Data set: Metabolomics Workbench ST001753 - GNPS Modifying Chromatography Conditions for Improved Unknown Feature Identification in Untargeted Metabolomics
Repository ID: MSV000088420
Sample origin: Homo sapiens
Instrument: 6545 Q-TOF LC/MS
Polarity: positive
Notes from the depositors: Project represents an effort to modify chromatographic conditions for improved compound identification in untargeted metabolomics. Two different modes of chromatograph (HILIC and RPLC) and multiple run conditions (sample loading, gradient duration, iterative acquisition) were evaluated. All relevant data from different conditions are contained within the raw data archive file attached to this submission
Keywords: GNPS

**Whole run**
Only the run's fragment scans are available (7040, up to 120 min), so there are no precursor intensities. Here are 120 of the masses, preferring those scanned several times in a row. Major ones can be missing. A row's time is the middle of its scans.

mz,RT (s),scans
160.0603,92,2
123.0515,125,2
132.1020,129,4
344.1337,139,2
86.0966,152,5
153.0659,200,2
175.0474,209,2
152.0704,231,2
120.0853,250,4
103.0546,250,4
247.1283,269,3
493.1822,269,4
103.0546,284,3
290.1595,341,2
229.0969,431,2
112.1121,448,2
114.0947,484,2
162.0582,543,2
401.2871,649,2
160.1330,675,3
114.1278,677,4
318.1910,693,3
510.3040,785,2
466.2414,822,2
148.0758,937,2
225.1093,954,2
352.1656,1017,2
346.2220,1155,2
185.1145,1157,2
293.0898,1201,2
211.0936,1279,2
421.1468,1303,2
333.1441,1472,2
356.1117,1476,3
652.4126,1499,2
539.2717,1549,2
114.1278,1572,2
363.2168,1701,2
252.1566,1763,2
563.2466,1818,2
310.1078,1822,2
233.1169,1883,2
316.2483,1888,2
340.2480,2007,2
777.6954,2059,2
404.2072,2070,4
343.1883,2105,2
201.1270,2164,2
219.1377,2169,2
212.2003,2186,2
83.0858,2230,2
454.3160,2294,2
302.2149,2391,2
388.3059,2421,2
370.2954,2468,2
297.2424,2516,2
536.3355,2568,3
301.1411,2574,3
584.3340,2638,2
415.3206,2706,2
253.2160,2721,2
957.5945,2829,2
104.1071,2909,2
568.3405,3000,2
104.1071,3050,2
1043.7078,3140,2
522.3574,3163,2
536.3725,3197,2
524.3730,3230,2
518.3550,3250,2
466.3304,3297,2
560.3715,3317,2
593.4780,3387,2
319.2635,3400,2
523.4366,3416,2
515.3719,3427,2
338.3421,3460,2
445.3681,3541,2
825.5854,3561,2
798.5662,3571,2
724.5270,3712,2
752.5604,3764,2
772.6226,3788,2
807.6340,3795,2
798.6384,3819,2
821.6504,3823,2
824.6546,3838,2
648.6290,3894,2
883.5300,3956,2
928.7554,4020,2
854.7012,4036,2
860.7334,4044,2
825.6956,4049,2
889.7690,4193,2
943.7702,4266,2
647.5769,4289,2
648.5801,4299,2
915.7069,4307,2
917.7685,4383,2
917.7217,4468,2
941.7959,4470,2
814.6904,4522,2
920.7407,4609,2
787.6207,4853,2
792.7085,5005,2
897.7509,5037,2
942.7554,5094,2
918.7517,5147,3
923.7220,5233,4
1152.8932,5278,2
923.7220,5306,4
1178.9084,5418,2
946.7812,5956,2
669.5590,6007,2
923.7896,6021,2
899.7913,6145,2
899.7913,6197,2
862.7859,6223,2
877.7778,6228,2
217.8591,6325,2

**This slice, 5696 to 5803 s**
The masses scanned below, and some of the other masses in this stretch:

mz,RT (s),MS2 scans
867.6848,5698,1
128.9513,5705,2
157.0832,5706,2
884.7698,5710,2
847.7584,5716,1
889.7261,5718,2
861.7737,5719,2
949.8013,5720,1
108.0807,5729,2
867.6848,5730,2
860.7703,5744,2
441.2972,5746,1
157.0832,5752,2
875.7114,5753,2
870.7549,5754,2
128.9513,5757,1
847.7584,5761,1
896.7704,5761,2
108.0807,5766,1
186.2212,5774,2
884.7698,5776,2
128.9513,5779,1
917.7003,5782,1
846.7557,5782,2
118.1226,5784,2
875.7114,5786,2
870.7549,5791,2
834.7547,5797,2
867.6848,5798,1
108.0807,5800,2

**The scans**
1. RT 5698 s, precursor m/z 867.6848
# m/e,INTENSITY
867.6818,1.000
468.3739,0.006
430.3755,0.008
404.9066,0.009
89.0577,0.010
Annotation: Tentative composition C53H96KO6+. This ion alone may not settle the call.

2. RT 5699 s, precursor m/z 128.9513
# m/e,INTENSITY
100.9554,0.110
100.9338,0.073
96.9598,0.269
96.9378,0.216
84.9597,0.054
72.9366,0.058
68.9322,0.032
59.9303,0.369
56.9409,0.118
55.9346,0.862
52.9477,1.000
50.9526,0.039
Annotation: Reads as inorganic or metal-containing ion. (p = 0.80)

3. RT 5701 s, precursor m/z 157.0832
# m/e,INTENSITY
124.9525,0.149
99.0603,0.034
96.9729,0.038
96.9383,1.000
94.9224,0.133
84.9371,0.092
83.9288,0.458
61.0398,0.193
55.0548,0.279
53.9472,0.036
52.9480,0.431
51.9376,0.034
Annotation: Reads as inorganic or metal-containing ion. (p = 0.80)

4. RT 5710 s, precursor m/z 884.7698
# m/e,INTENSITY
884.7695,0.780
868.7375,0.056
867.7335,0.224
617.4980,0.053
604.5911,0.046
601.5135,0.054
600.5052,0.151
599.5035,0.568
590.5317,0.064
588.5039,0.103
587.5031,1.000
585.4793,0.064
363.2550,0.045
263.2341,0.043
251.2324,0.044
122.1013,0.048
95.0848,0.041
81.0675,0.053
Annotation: [M+NH4]+ of TG 53:5, C56H98O6 (rule-based lipid annotation).
Peak assignments:
884.7695: C56H102NO6+ (precursor)
599.5035: C39H67O4+
590.5317: C34H72NO6+
587.5031: C38H67O4+
95.0848: C7H11+

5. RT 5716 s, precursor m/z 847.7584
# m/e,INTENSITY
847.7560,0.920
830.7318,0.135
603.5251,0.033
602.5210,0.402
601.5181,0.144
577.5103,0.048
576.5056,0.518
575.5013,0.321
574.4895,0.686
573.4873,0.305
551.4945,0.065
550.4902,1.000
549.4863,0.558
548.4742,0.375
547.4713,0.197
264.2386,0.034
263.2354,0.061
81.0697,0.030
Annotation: Ion formula C53H100NO6+; adduct and structure open. What was isolated is the M+1 isotope of that ion.

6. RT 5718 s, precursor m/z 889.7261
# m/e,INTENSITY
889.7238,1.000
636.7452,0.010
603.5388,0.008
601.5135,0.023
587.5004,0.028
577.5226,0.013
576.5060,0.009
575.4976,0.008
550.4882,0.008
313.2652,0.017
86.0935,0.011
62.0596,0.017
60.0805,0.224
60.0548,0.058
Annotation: Fragments with one fitting formula: 62.0596 C2H8NO+, 60.0805 C3H10N+.

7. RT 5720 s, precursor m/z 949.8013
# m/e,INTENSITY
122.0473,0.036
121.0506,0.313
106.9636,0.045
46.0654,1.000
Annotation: Fragments with one fitting formula: 121.0506 C5H5N4+, 46.0654 C2H8N+.

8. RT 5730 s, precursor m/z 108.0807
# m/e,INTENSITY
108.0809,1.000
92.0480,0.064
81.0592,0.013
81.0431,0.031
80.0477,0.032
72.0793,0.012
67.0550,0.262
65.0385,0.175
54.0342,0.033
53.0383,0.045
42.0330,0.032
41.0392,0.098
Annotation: Tentative composition C7H10N+. The call may need more than this one scan. (p = 0.84).
Peak assignments:
108.0809: C7H10N+ (precursor)
67.0550: C5H7+ (C2H3N lost)
65.0385: C5H5+ (C2H5N lost)
54.0342: C3H4N+ (C4H6 lost)
53.0383: C4H5+ (C3H5N lost)
42.0330: C2H4N+ (C5H6 lost)
41.0392: C3H5+ (C4H5N lost)

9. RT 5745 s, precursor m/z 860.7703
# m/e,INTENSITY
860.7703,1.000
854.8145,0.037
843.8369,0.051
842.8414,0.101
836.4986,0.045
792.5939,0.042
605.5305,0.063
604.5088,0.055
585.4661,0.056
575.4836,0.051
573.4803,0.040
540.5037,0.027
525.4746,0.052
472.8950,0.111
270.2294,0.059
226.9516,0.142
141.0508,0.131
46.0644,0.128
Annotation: Tentative composition C54H102NO6+.

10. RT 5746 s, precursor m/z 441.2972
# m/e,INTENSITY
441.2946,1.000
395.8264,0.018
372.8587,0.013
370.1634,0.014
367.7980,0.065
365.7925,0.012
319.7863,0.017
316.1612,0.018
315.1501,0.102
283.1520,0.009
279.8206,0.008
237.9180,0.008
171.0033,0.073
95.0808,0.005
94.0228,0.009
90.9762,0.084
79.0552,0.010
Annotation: Tentative composition C26H42NaO4+. The call may need more than this one scan.

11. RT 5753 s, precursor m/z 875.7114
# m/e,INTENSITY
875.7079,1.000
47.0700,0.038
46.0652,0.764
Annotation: Ion formula C55H96NaO6+; adduct and structure open. This ion alone may not settle the call.

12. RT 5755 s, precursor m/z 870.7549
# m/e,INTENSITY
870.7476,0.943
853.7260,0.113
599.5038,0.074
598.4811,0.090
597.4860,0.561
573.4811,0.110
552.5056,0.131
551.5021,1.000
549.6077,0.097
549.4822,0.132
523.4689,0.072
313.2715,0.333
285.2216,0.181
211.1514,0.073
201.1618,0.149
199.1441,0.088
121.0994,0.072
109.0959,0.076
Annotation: Lipid: TG 52:5 (C55H96O6, [M+NH4]+).
Peak assignments:
870.7476: C55H100NO6+ (precursor)
853.7260: C55H97O6+ (NH3 lost)
599.5038: C39H67O4+
598.4811: C38H64NO4+
597.4860: C39H65O4+
551.5021: C35H67O4+
523.4689: C33H63O4+
313.2715: C19H37O3+
285.2216: C20H29O+

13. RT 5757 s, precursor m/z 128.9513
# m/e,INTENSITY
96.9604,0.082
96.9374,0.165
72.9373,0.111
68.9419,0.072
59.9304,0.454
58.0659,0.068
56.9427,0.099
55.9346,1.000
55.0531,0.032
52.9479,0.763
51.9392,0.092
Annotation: Reads as inorganic or metal-containing ion. (p = 0.80)

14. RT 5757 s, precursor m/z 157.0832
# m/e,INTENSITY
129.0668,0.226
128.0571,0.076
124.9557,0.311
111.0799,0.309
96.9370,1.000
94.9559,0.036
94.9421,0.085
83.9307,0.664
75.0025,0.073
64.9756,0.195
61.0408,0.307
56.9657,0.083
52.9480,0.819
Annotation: Reads as inorganic or metal-containing ion. (p = 0.80)

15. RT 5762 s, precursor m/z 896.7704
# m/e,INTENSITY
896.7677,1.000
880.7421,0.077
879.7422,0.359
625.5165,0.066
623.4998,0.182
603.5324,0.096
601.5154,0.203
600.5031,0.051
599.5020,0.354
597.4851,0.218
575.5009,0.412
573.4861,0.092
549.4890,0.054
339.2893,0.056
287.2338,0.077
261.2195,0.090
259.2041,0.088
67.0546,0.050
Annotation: Level 3: TG 54:6 | C57H98O6 | [M+NH4]+.
Peak assignments:
896.7677: C57H102NO6+ (precursor)
879.7422: C57H99O6+ (NH3 lost)
625.5165: C41H69O4+
623.4998: C41H67O4+
603.5324: C39H71O4+
601.5154: C39H69O4+
599.5020: C39H67O4+
597.4851: C39H65O4+
575.5009: C37H67O4+
573.4861: C37H65O4+
339.2893: C21H39O3+
261.2195: C18H29O+
259.2041: C18H27O+
67.0546: C5H7+

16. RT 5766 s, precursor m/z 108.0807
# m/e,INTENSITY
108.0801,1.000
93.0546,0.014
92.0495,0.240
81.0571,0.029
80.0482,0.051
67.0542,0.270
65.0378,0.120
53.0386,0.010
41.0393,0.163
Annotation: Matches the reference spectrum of 2,6-Dimethylpyridine. Formula C7H9N, ion [M+H]+, structure c1(C)cccc(C)n1. Compound class: Organoheterocyclic compounds > Pyridines and derivatives.
Peak assignments:
108.0801: C7H10N+ (precursor)
92.0495: C6H6N+ (CH4 lost)
67.0542: C5H7+ (C2H3N lost)
65.0378: C5H5+ (C2H5N lost)
41.0393: C3H5+ (C4H5N lost)

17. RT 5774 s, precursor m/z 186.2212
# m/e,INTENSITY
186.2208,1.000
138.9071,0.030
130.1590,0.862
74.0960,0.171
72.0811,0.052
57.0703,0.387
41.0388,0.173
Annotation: Ion formula C12H28N+; adduct and structure open. (p = 1.00). Likely class: Organonitrogen compounds.
Peak assignments:
186.2208: C12H28N+ (precursor)
130.1590: C8H20N+ (C4H8 lost)
74.0960: C4H12N+
72.0811: C4H10N+
57.0703: C4H9+
41.0388: C3H5+

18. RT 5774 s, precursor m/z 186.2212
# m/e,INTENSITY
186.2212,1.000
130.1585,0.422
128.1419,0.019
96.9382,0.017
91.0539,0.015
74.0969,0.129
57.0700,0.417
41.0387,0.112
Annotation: Ion formula C12H28N+; adduct and structure open. (p = 1.00). Likely class: Organonitrogen compounds.
Peak assignments:
186.2212: C12H28N+ (precursor)
130.1585: C8H20N+ (C4H8 lost)
74.0969: C4H12N+
57.0700: C4H9+
41.0387: C3H5+

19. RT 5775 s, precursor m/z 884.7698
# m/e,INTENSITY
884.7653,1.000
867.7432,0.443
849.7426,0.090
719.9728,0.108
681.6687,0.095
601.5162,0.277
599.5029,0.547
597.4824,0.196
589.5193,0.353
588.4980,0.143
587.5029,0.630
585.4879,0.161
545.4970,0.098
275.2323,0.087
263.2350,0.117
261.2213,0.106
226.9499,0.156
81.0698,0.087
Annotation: Ion formula C56H102NO6+; adduct and structure open. (p = 1.00). Likely class: Glycerolipids.
Peak assignments:
884.7653: C56H102NO6+ (precursor)
867.7432: C56H99O6+ (NH3 lost)
601.5162: C39H69O4+
599.5029: C39H67O4+
589.5193: C38H69O4+
588.4980: C37H66NO4+
587.5029: C38H67O4+
585.4879: C38H65O4+
261.2213: C18H29O+
81.0698: C6H9+

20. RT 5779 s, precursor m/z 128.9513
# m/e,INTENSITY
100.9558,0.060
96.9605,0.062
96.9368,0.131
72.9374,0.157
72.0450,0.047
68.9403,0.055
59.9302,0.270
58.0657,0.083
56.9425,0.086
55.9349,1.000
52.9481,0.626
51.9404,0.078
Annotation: Reads as inorganic or metal-containing ion. (p = 0.80)

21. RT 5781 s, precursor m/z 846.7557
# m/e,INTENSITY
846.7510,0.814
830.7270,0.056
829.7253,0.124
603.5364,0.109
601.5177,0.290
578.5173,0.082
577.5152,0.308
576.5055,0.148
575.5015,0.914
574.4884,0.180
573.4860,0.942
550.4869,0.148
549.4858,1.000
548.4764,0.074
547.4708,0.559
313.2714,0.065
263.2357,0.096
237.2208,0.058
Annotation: Lipid: TG 50:3 (C53H96O6, [M+NH4]+).
Peak assignments:
846.7510: C53H100NO6+ (precursor)
829.7253: C53H97O6+ (NH3 lost)
601.5177: C39H69O4+
577.5152: C37H69O4+
575.5015: C37H67O4+
573.4860: C37H65O4+
549.4858: C35H65O4+
547.4708: C35H63O4+
263.2357: C18H31O+
237.2208: C16H29O+

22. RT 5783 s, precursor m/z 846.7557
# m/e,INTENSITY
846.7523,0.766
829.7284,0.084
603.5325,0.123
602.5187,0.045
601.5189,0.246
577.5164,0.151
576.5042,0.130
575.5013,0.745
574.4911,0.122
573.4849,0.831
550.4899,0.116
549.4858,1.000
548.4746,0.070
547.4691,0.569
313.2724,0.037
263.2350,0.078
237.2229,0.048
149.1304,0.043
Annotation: triacylglycerol; TG 50:3; C53H96O6; [M+NH4]+.
Peak assignments:
846.7523: C53H100NO6+ (precursor)
829.7284: C53H97O6+ (NH3 lost)
603.5325: C39H71O4+
601.5189: C39H69O4+
577.5164: C37H69O4+
575.5013: C37H67O4+
573.4849: C37H65O4+
549.4858: C35H65O4+
547.4691: C35H63O4+

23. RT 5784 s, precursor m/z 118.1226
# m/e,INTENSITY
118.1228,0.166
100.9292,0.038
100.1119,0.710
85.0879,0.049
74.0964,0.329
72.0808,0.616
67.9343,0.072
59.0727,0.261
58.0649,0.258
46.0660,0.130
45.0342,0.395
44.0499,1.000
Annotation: Level 2: N,N-Diethylethanolamine | C6H15NO | [M+H]+ | C(C)N(CC)CCO. Belongs to Organic nitrogen compounds / Organonitrogen compounds.
Peak assignments:
118.1228: C6H16NO+ (precursor)
100.1119: C6H14N+ (H2O lost)
74.0964: C4H12N+ (C2H4O lost)
72.0808: C4H10N+ (C2H6O lost)
58.0649: C3H8N+ (C3H8O lost)
46.0660: C2H8N+ (C4H8O lost)
45.0342: C2H5O+ (C4H11N lost)
44.0499: C2H6N+ (C4H10O lost)

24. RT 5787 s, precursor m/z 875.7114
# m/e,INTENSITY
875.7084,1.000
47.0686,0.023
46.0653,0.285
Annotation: Ion formula C55H96NaO6+; adduct and structure open. This ion alone may not settle the call.

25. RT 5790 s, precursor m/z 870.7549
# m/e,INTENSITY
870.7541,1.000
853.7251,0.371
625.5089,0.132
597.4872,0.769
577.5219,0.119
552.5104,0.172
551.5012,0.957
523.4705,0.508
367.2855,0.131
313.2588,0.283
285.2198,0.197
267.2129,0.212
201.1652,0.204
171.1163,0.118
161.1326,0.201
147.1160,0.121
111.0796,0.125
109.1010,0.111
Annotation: Level 3: TG 52:5 | C55H96O6 | [M+NH4]+. Sum composition; the individual chains are not resolved.
Peak assignments:
870.7541: C55H100NO6+ (precursor)
853.7251: C55H97O6+ (NH3 lost)
597.4872: C39H65O4+
577.5219: C40H67NO+•
551.5012: C35H67O4+
523.4705: C33H63O4+
367.2855: C25H37NO+•
285.2198: C20H29O+
171.1163: C13H15+
161.1326: C12H17+
147.1160: C11H15+
111.0796: C7H11O+
109.1010: C8H13+

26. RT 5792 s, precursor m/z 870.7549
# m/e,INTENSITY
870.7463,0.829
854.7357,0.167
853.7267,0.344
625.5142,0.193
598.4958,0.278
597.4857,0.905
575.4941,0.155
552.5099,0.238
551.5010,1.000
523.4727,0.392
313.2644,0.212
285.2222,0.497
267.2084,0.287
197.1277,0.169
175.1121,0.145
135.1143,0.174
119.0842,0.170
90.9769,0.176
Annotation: Level 3: TG 52:5 | C55H96O6 | [M+NH4]+.
Peak assignments:
870.7463: C55H100NO6+ (precursor)
854.7357: C55H98O6+•
853.7267: C55H97O6+ (NH3 lost)
598.4958: C39H66O4+•
597.4857: C39H65O4+
551.5010: C35H67O4+
523.4727: C33H63O4+
175.1121: C12H15O+

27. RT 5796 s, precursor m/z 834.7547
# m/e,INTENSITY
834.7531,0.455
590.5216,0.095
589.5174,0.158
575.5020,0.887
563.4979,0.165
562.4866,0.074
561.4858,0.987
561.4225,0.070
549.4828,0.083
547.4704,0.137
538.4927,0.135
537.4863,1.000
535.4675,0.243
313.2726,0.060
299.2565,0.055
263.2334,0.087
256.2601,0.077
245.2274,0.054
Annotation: [M+NH4]+ of TG 49:2, C52H96O6 (rule-based lipid annotation).
Peak assignments:
834.7531: C52H100NO6+ (precursor)
589.5174: C38H69O4+
575.5020: C37H67O4+
561.4858: C36H65O4+
547.4704: C35H63O4+
537.4863: C34H65O4+
313.2726: C19H37O3+
299.2565: C18H35O3+

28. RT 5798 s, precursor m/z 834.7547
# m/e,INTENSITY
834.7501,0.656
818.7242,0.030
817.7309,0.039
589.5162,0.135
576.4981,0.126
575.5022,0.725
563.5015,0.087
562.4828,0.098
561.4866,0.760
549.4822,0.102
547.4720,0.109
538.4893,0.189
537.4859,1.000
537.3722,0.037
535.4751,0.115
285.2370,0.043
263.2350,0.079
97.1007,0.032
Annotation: triacylglycerol; TG 49:2; C52H96O6; [M+NH4]+.
Peak assignments:
834.7501: C52H100NO6+ (precursor)
589.5162: C38H69O4+
576.4981: C36H66NO4+
575.5022: C37H67O4+
563.5015: C36H67O4+
562.4828: C35H64NO4+
561.4866: C36H65O4+
547.4720: C35H63O4+
537.4859: C34H65O4+

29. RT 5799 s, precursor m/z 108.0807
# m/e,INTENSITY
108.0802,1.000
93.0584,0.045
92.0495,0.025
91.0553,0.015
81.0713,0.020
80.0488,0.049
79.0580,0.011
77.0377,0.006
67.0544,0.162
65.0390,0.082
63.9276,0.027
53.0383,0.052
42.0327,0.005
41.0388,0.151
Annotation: Tentative: 2,6-Dimethylpyridine (C7H9N, [M+H]+), Cc1cccc(C)n1, or a close isomer. (Pyridines and derivatives).
Peak assignments:
108.0802: C7H10N+ (precursor)
92.0495: C6H6N+ (CH4 lost)
80.0488: C5H6N+ (C2H4 lost)
67.0544: C5H7+ (C2H3N lost)
65.0390: C5H5+ (C2H5N lost)
41.0388: C3H5+ (C4H5N lost)

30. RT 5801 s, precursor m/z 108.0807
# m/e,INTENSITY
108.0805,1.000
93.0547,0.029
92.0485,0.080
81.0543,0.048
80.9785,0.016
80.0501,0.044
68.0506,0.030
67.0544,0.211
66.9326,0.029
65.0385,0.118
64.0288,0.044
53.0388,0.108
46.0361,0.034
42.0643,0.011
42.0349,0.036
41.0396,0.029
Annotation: Tentative composition C7H10N+. The call may need more than this one scan. (p = 0.84).
Peak assignments:
108.0805: C7H10N+ (precursor)
92.0485: C6H6N+ (CH4 lost)
80.0501: C5H6N+ (C2H4 lost)
67.0544: C5H7+ (C2H3N lost)
65.0385: C5H5+ (C2H5N lost)
53.0388: C4H5+ (C3H5N lost)

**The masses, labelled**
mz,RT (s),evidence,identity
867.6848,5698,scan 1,tentatively C53H96KO6+
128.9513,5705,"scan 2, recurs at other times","probably an inorganic or metal-containing ion (perhaps background, or a peak's tail)"
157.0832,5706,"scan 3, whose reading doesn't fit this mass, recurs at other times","unknown (perhaps background, or a peak's tail)"
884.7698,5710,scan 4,"TG 53:5, C56H98O6 [M+NH4]+"
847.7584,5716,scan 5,perhaps an isotope peak of C53H100NO6+
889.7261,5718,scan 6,unknown
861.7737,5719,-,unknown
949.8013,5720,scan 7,unknown
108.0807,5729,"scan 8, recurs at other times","tentatively C7H10N+ (perhaps background, or a peak's tail)"
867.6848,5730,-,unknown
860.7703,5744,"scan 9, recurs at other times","tentatively C54H102NO6+ (perhaps background, or a peak's tail)"
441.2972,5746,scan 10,tentatively C26H42NaO4+
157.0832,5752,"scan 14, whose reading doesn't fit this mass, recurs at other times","unknown (perhaps background, or a peak's tail)"
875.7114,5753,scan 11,probably C55H96NaO6+
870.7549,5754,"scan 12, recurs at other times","TG 52:5, C55H96O6 [M+NH4]+ (perhaps background, or a peak's tail)"
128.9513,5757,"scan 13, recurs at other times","probably an inorganic or metal-containing ion (perhaps background, or a peak's tail)"
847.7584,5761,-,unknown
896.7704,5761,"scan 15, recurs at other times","TG 54:6, C57H98O6 [M+NH4]+ (perhaps background, or a peak's tail)"
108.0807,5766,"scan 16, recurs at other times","putatively 2,6-Dimethylpyridine, C7H9N [M+H]+, usually a lab contaminant (perhaps background, or a peak's tail)"
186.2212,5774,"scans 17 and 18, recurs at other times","C12H28N+ (perhaps background, or a peak's tail)"
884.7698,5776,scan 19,C56H102NO6+
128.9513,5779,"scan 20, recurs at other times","probably an inorganic or metal-containing ion (perhaps background, or a peak's tail)"
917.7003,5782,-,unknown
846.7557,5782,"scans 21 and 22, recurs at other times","TG 50:3, C53H96O6 [M+NH4]+ (perhaps background, or a peak's tail)"
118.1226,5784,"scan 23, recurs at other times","putatively N,N-Diethylethanolamine, C6H15NO [M+H]+, usually a lab contaminant (perhaps background, or a peak's tail)"
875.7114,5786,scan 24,probably C55H96NaO6+
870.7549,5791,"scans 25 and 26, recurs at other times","TG 52:5, C55H96O6 [M+NH4]+ (perhaps background, or a peak's tail)"
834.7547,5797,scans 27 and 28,"TG 49:2, C52H96O6 [M+NH4]+"
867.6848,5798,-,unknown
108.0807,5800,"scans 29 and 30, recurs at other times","tentatively 2,6-Dimethylpyridine or an isomer, C7H9N [M+H]+, usually a lab contaminant (perhaps background, or a peak's tail)"